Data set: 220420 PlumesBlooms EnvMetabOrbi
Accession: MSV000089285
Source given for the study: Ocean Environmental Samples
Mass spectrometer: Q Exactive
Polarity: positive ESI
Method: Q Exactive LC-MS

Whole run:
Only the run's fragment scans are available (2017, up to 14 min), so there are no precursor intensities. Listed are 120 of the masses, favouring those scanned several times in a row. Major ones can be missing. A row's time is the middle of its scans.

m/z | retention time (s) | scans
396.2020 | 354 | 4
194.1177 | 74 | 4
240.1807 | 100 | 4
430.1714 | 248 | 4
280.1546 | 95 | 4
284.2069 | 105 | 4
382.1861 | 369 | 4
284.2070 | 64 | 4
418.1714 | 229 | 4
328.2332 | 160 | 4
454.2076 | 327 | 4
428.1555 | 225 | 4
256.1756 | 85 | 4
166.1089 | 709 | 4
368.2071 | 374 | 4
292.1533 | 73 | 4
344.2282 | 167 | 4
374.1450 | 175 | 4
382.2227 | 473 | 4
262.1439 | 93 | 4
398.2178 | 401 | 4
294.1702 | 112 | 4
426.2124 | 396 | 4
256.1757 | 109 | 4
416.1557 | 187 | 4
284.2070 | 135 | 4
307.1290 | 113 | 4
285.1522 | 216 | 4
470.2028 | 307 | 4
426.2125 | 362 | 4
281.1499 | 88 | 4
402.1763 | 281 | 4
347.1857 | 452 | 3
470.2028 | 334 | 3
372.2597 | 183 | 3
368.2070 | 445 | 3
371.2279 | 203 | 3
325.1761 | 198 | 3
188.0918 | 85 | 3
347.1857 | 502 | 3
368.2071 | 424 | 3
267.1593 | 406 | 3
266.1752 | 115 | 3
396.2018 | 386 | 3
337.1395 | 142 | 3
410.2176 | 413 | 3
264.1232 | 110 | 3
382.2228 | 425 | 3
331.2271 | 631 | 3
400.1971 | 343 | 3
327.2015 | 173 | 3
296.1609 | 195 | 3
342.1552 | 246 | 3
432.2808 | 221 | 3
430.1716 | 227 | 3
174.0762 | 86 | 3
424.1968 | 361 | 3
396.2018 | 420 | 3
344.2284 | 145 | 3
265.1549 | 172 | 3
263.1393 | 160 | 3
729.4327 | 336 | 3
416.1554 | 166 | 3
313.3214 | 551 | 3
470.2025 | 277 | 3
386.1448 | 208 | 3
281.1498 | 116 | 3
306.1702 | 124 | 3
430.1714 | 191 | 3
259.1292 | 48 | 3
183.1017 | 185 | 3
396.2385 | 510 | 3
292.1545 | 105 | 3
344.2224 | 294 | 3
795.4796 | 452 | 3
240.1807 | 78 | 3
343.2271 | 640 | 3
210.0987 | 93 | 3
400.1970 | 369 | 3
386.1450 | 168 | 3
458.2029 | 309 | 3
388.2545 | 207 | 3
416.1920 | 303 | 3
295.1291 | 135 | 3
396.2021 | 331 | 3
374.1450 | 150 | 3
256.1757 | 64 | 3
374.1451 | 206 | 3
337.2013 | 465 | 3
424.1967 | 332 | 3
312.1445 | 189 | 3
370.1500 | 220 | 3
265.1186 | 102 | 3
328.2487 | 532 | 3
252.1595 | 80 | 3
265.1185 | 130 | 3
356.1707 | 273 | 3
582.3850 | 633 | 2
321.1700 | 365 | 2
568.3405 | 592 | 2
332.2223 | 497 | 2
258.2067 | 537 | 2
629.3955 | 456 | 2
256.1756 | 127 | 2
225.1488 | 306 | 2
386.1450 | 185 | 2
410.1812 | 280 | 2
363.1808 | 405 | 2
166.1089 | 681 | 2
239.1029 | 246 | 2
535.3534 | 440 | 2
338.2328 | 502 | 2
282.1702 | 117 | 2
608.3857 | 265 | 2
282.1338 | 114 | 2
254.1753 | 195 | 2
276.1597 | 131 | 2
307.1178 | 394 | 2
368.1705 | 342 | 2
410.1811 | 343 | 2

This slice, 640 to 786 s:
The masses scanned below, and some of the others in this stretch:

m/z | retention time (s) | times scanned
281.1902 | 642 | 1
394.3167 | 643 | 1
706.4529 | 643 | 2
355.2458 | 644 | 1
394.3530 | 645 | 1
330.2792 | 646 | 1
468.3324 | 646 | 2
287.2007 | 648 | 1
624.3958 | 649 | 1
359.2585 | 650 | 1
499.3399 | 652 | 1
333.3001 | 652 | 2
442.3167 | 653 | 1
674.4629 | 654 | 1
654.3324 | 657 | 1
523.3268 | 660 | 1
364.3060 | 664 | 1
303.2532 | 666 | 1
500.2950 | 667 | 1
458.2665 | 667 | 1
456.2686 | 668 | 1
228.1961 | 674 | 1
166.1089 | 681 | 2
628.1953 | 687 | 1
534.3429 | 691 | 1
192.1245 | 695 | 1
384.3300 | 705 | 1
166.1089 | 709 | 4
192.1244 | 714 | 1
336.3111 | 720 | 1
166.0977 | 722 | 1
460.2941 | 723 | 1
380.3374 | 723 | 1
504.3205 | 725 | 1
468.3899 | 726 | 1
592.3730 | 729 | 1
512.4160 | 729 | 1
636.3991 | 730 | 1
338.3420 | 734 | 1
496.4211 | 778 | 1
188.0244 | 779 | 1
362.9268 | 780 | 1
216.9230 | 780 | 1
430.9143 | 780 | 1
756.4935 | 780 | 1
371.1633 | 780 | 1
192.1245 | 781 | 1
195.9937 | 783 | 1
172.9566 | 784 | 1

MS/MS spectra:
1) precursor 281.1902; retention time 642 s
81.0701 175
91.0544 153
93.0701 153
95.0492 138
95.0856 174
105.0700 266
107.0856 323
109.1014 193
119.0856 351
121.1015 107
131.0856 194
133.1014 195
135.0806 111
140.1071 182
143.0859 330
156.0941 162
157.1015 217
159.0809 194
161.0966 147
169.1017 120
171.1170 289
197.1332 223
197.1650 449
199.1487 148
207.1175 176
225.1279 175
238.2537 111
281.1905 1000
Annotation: The ion is C20H25O+. Estimated probability 1.00.
Fragment ions:
- m/z 281.1905 precursor
- m/z 225.1279 C16H17O+
- m/z 207.1175 C16H15+
- m/z 199.1487 C15H19+
- m/z 197.1332 C15H17+
- m/z 171.1170 C13H15+
- m/z 169.1017 C13H13+
- m/z 161.0966 C11H13O+
- m/z 159.0809 C11H11O+
- m/z 157.1015 C12H13+
- m/z 156.0941 C12H12+•
- m/z 143.0859 C11H11+
- m/z 135.0806 C9H11O+
- m/z 133.1014 C10H13+
- m/z 131.0856 C10H11+
- m/z 121.1015 C9H13+
- m/z 119.0856 C9H11+
- m/z 109.1014 C8H13+
- m/z 107.0856 C8H11+
- m/z 105.0700 C8H9+
- m/z 95.0856 C7H11+
- m/z 95.0492 C6H7O+
- m/z 93.0701 C7H9+
- m/z 91.0544 C7H7+
- m/z 81.0701 C6H9+

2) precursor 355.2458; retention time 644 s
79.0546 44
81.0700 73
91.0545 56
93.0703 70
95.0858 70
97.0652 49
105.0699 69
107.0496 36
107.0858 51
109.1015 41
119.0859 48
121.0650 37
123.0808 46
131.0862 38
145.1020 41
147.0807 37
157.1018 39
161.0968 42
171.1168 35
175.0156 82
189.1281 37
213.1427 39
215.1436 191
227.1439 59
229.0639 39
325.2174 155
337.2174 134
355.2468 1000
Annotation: Likely formula C18H36O5 ([M+Na]+, ion C18H36NaO5+). This ion alone may not settle the call. Estimated probability 0.92.
Fragment ions:
- m/z 355.2468 precursor
- m/z 189.1281 C13H17O+
- m/z 171.1168 C13H15+
- m/z 161.0968 C11H13O+
- m/z 157.1018 C12H13+
- m/z 147.0807 C10H11O+
- m/z 145.1020 C11H13+
- m/z 131.0862 C10H11+
- m/z 123.0808 C8H11O+
- m/z 121.0650 C8H9O+
- m/z 119.0859 C9H11+
- m/z 109.1015 C8H13+
- m/z 107.0858 C8H11+
- m/z 107.0496 C7H7O+
- m/z 105.0699 C8H9+
- m/z 97.0652 C6H9O+
- m/z 95.0858 C7H11+
- m/z 93.0703 C7H9+
- m/z 91.0545 C7H7+
- m/z 81.0700 C6H9+
- m/z 79.0546 C6H7+

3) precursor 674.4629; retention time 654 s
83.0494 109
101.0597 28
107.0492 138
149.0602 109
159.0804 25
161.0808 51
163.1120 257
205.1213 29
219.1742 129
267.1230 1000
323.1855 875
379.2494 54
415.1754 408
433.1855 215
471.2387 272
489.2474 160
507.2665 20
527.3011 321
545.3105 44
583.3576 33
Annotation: [M+NH4]+ of C39H60O8, probably CC(C)(C)c1cc(CCC(=O)OCC(CO)(CO)COC(=O)CCc2cc(C(C)(C)C)c(O)c(C(C)(C)C)c2)cc(C(C)(C)C)c1O. Estimated probability 0.77. Class: Benzene and substituted derivatives.
Chance of each structure for C39H60O8 [M+NH4]+:
- CC(C)(C)c1cc(CCC(=O)OCC(CO)(CO)COC(=O)CCc2cc(C(C)(C)C)c(O)c(C(C)(C)C)c2)cc(C(C)(C)C)c1O (77%)
- not listed (23%)
Fragment ions:
- m/z 545.3105 C31H45O8+
- m/z 433.1855 C23H29O8+
- m/z 379.2494 C22H35O5+
- m/z 323.1855 C18H27O5+
- m/z 267.1230 C14H19O5+
- m/z 219.1742 C15H23O+ from *Cc1cc(C(C)(C)C)c(O)c(C(C)(C)C)c1
- m/z 163.1120 C11H15O+
- m/z 161.0808 C7H13O4+
- m/z 149.0602 C9H9O2+
- m/z 107.0492 C7H7O+ hydroxybenzyl
- m/z 83.0494 C5H7O+

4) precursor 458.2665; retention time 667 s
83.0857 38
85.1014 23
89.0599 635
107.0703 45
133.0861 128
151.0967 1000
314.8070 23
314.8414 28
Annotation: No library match. Formula candidates: C23H41NO6P+ 0.46. Small ions: 151.0967 C6H15O4+, 133.0861 C6H13O3+, 89.0599 C4H9O2+. Possible markers: 89.0599 (polyethylene glycol unit).

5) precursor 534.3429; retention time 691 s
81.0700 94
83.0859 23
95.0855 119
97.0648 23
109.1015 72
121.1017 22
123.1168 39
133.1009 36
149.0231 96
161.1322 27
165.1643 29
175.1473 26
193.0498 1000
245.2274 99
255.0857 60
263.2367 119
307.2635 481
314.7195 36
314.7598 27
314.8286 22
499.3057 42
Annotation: Likely formula C30H44O7 ([M+NH4]+, ion C30H48NO7+). Estimated probability 0.88.
Fragment ions:
- m/z 499.3057 C30H43O6+
- m/z 307.2635 C20H35O2+
- m/z 263.2367 C18H31O+
- m/z 245.2274 C18H29+
- m/z 193.0498 C10H9O4+
- m/z 149.0231 C8H5O3+
- m/z 109.1015 C8H13+
- m/z 95.0855 C7H11+
- m/z 81.0700 C6H9+

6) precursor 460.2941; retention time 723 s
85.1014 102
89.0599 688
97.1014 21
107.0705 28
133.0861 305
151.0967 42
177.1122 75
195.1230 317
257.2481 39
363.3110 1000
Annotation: [M+NH4]+ of C20H42O8S; a weak lead is CCCCCCCCCCCCOCCOCCOCCOCCOS(=O)(=O)O or something close to it. Estimated probability 0.59.
Fragment ions:
- m/z 363.3110 C20H43O5+
- m/z 195.1230 C8H19O5+
- m/z 177.1122 C8H17O4+
- m/z 151.0967 C6H15O4+
- m/z 133.0861 C6H13O3+
- m/z 89.0599 C4H9O2+
- m/z 85.1014 C6H13+

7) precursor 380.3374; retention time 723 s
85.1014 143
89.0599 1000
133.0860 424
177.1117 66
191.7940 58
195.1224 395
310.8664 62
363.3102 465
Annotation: Likely 3,6,9,12-Tetraoxatetracosan-1-ol, CCCCCCCCCCCCOCCOCCOCCOCCO or a close isomer (C20H42O5, [M+NH4]+). Estimated probability 0.82. Class: Organooxygen compounds.
Fragment ions:
- m/z 363.3102 C20H43O5+
- m/z 195.1224 C8H19O5+
- m/z 85.1014 C6H13+

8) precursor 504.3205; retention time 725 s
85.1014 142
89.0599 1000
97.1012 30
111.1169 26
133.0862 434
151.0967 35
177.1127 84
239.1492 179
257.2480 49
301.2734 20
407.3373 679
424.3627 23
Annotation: Likely C12-alkyl-5-ethoxy-sulfate, CCCCCCCCCCCCOCCOCCOCCOCCOCCOS(=O)(=O)O or a close isomer (C22H46O9S, [M+NH4]+). Estimated probability 0.74. Class: Organic sulfuric acids and derivatives.
Fragment ions:
- m/z 407.3373 C22H47O6+
- m/z 257.2480 C16H33O2+
- m/z 239.1492 C10H23O6+
- m/z 177.1127 C8H17O4+
- m/z 133.0862 C6H13O3+
- m/z 89.0599 C4H9O2+
- m/z 85.1014 C6H13+

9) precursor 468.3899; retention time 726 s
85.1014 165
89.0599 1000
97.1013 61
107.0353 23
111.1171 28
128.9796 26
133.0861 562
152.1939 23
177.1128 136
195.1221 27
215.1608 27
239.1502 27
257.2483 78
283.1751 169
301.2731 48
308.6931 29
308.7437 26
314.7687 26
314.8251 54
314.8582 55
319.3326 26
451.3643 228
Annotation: Likely formula C24H50O7 ([M+NH4]+, ion C24H54NO7+). Estimated probability 0.81. Class: Organooxygen compounds.
Chance of each structure for C24H50O7 [M+NH4]+:
- Hexaethylene glycol monododecyl ether, CCCCCCCCCCCCOCCOCCOCCOCCOCCOCCO (20%)
- CCCCCCCCCCC(C)OCCOCCOCCOCCOCCOCCO (in silico) (5%)
- not listed (75%)
Fragment ions:
- m/z 451.3643 C24H51O7+
- m/z 283.1751 C12H27O7+
- m/z 257.2483 C16H33O2+
- m/z 97.1013 C7H13+
- m/z 85.1014 C6H13+

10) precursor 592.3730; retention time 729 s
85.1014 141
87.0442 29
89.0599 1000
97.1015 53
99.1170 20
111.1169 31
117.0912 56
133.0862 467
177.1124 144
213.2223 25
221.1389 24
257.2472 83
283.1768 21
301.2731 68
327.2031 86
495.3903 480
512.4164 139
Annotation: [M+NH4]+ of C26H54O11S; a weak lead is CCCCCCCCCCCCOCCOCCOCCOCCOCCOCCOCCOS(=O)(=O)O or something close to it. Estimated probability 0.52. Class: Organic sulfuric acids and derivatives.
Chance of each structure for C26H54O11S [M+NH4]+:
- CCCCCCCCCCCCOCCOCCOCCOCCOCCOCCOCCOS(=O)(=O)O (35%)
- not listed (65%)
Fragment ions:
- m/z 495.3903 C26H55O8+
- m/z 257.2472 C16H33O2+
- m/z 177.1124 C8H17O4+
- m/z 133.0862 C6H13O3+
- m/z 117.0912 C6H13O2+
- m/z 97.1015 C7H13+
- m/z 89.0599 C4H9O2+
- m/z 85.1014 C6H13+

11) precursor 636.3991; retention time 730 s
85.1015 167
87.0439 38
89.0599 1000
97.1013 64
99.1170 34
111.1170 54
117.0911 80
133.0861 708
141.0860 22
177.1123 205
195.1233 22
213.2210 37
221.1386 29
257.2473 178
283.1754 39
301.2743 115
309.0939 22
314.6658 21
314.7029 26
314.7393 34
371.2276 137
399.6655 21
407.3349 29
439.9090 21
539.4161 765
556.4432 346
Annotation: [M+NH4]+ of C28H58O12S; a weak lead is CCCCCCCCCCCCOCCOCCOCCOCCOCCOCCOCCOCCOS(=O)(=O)O or something close to it. Estimated probability 0.52.
Chance of each structure for C28H58O12S [M+NH4]+:
- CCCCCCCCCCCCOCCOCCOCCOCCOCCOCCOCCOCCOS(=O)(=O)O (42%)
- not listed (58%)
Fragment ions:
- m/z 539.4161 C28H59O9+
- m/z 371.2276 C16H35O9+
- m/z 301.2743 C18H37O3+
- m/z 257.2473 C16H33O2+
- m/z 177.1123 C8H17O4+
- m/z 133.0861 C6H13O3+
- m/z 117.0911 C6H13O2+
- m/z 111.1170 C8H15+
- m/z 97.1013 C7H13+
- m/z 89.0599 C4H9O2+
- m/z 85.1015 C6H13+

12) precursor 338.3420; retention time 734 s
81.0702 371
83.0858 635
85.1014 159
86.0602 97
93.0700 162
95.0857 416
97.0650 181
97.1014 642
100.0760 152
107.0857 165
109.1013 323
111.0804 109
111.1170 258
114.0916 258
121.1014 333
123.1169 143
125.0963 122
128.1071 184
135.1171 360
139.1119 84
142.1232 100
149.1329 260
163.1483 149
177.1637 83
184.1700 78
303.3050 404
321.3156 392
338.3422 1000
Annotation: Likely formula C22H43NO ([M+H]+, ion C22H44NO+). Estimated probability 0.98.
Fragment ions:
- m/z 338.3422 precursor
- m/z 321.3156 C22H41O+
- m/z 303.3050 C22H39+
- m/z 184.1700 C11H22NO+
- m/z 177.1637 C13H21+
- m/z 163.1483 C12H19+
- m/z 149.1329 C11H17+
- m/z 142.1232 C8H16NO+
- m/z 139.1119 C9H15O+
- m/z 135.1171 C10H15+
- m/z 128.1071 C7H14NO+
- m/z 125.0963 C8H13O+
- m/z 123.1169 C9H15+
- m/z 121.1014 C9H13+
- m/z 114.0916 C6H12NO+
- m/z 111.1170 C8H15+
- m/z 111.0804 C7H11O+
- m/z 109.1013 C8H13+
- m/z 107.0857 C8H11+
- m/z 100.0760 C5H10NO+
- m/z 97.1014 C7H13+
- m/z 97.0650 C6H9O+
- m/z 95.0857 C7H11+
- m/z 93.0700 C7H9+
- m/z 86.0602 C4H8NO+
- m/z 85.1014 C6H13+
- m/z 83.0858 C6H11+
- m/z 81.0702 C6H9+

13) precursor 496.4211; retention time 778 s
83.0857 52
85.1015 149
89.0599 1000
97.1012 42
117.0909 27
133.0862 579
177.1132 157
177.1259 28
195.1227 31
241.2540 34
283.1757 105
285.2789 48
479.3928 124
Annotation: [M+NH4]+ of C26H54O7; a weak lead is 3,6,9,12,15,18-Hexaoxadotriacontan-1-ol, CCCCCCCCCCCCCCOCCOCCOCCOCCOCCOCCO or something close to it. Estimated probability 0.57. Class: Organooxygen compounds.
Fragment ions:
- m/z 283.1757 C12H27O7+
- m/z 97.1012 C7H13+
- m/z 85.1015 C6H13+
- m/z 83.0857 C6H11+

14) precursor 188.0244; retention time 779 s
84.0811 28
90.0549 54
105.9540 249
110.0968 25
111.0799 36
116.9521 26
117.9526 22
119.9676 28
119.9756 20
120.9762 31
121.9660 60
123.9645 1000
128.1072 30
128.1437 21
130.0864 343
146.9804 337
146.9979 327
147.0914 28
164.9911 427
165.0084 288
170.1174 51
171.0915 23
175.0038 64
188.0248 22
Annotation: Likely iron adduct ion: FeC5H12N2O2+. This scan alone may not settle the call. Estimated probability 0.79.

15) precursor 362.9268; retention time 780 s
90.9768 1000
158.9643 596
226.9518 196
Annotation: Likely salt cluster ion. Estimated probability 0.80.

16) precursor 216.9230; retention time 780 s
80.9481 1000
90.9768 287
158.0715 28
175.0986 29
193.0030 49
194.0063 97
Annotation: Likely inorganic or metal-containing ion. Estimated probability 0.80.

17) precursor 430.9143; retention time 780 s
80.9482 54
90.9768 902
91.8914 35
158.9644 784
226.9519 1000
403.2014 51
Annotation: Likely salt cluster ion. Estimated probability 0.84.

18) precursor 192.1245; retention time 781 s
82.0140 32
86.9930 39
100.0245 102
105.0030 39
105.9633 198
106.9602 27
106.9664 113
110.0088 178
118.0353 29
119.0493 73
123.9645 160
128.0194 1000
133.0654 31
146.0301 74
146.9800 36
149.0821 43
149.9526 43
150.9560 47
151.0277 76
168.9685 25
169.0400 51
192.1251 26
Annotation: Best ion formula, uncertain: C9H14N5+. The call may need more than this one scan. Much of the strong signal is not assigned to this ion.

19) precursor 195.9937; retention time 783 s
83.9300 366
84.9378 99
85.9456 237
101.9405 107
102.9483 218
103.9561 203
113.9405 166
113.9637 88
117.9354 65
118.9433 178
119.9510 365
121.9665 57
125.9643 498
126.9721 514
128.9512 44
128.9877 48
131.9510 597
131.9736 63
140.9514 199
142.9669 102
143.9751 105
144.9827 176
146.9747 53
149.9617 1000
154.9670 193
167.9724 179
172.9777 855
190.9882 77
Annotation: Likely inorganic or metal-containing ion. Estimated probability 0.80.

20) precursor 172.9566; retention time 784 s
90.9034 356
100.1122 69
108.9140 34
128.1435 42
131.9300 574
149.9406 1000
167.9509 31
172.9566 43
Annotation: Likely inorganic or metal-containing ion. Estimated probability 0.80.

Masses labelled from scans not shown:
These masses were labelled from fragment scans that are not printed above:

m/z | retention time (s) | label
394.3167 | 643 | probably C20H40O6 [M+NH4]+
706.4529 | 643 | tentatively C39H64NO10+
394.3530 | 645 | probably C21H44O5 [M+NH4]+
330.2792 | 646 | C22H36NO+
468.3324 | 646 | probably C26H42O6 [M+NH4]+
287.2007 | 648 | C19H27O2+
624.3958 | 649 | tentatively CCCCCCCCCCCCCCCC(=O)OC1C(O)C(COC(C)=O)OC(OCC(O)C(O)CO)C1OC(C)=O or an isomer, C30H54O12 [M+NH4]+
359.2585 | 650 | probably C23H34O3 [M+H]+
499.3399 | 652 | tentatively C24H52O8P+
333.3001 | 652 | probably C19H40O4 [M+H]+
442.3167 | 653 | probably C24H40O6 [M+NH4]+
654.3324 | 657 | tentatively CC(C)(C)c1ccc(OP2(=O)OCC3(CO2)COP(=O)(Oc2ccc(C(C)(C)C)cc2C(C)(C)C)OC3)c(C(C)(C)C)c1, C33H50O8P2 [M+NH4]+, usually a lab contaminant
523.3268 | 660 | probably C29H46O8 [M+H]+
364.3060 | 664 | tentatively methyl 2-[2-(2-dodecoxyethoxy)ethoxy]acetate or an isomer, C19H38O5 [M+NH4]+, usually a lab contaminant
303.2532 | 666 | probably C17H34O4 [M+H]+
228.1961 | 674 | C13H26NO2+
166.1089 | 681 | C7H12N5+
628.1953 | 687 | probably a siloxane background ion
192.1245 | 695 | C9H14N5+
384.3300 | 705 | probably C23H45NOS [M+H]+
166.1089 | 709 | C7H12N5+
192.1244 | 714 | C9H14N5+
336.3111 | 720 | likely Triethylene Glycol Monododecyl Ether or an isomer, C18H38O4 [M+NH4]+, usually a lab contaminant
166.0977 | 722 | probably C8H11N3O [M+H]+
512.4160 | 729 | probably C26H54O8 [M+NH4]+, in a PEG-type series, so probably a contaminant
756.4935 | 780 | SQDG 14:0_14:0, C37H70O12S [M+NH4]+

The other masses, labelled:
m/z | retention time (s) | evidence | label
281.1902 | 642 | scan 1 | C20H25O+
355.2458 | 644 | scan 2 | probably C18H36O5 [M+Na]+
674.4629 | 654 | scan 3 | likely CC(C)(C)c1cc(CCC(=O)OCC(CO)(CO)COC(=O)CCc2cc(C(C)(C)C)c(O)c(C(C)(C)C)c2)cc(C(C)(C)C)c1O, C39H60O8 [M+NH4]+, usually a lab contaminant
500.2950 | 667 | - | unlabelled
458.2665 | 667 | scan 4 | unlabelled
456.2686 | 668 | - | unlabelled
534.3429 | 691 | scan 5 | probably C30H44O7 [M+NH4]+
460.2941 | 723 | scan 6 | tentatively CCCCCCCCCCCCOCCOCCOCCOCCOS(=O)(=O)O or an isomer, C20H42O8S [M+NH4]+, usually a lab contaminant
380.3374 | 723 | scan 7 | likely 3,6,9,12-Tetraoxatetracosan-1-ol or an isomer, C20H42O5 [M+NH4]+, usually a lab contaminant
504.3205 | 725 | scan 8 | likely C12-alkyl-5-ethoxy-sulfate or an isomer, C22H46O9S [M+NH4]+, usually a lab contaminant
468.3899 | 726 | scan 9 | probably C24H50O7 [M+NH4]+, in a PEG-type series, so probably a contaminant
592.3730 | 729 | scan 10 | tentatively CCCCCCCCCCCCOCCOCCOCCOCCOCCOCCOCCOS(=O)(=O)O or an isomer, C26H54O11S [M+NH4]+, usually a lab contaminant
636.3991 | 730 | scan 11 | tentatively CCCCCCCCCCCCOCCOCCOCCOCCOCCOCCOCCOCCOS(=O)(=O)O or an isomer, C28H58O12S [M+NH4]+, usually a lab contaminant
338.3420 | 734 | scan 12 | probably C22H43NO [M+H]+
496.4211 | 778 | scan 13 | tentatively 3,6,9,12,15,18-Hexaoxadotriacontan-1-ol or an isomer, C26H54O7 [M+NH4]+, usually a lab contaminant
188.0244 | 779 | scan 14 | probably an iron adduct ion
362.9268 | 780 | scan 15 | probably a salt cluster ion
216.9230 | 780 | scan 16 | probably an inorganic or metal-containing ion
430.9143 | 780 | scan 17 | probably a salt cluster ion
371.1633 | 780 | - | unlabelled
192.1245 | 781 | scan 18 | tentatively C9H14N5+ (the spectrum may be mixed)
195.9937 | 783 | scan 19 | probably an inorganic or metal-containing ion
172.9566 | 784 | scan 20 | probably an inorganic or metal-containing ion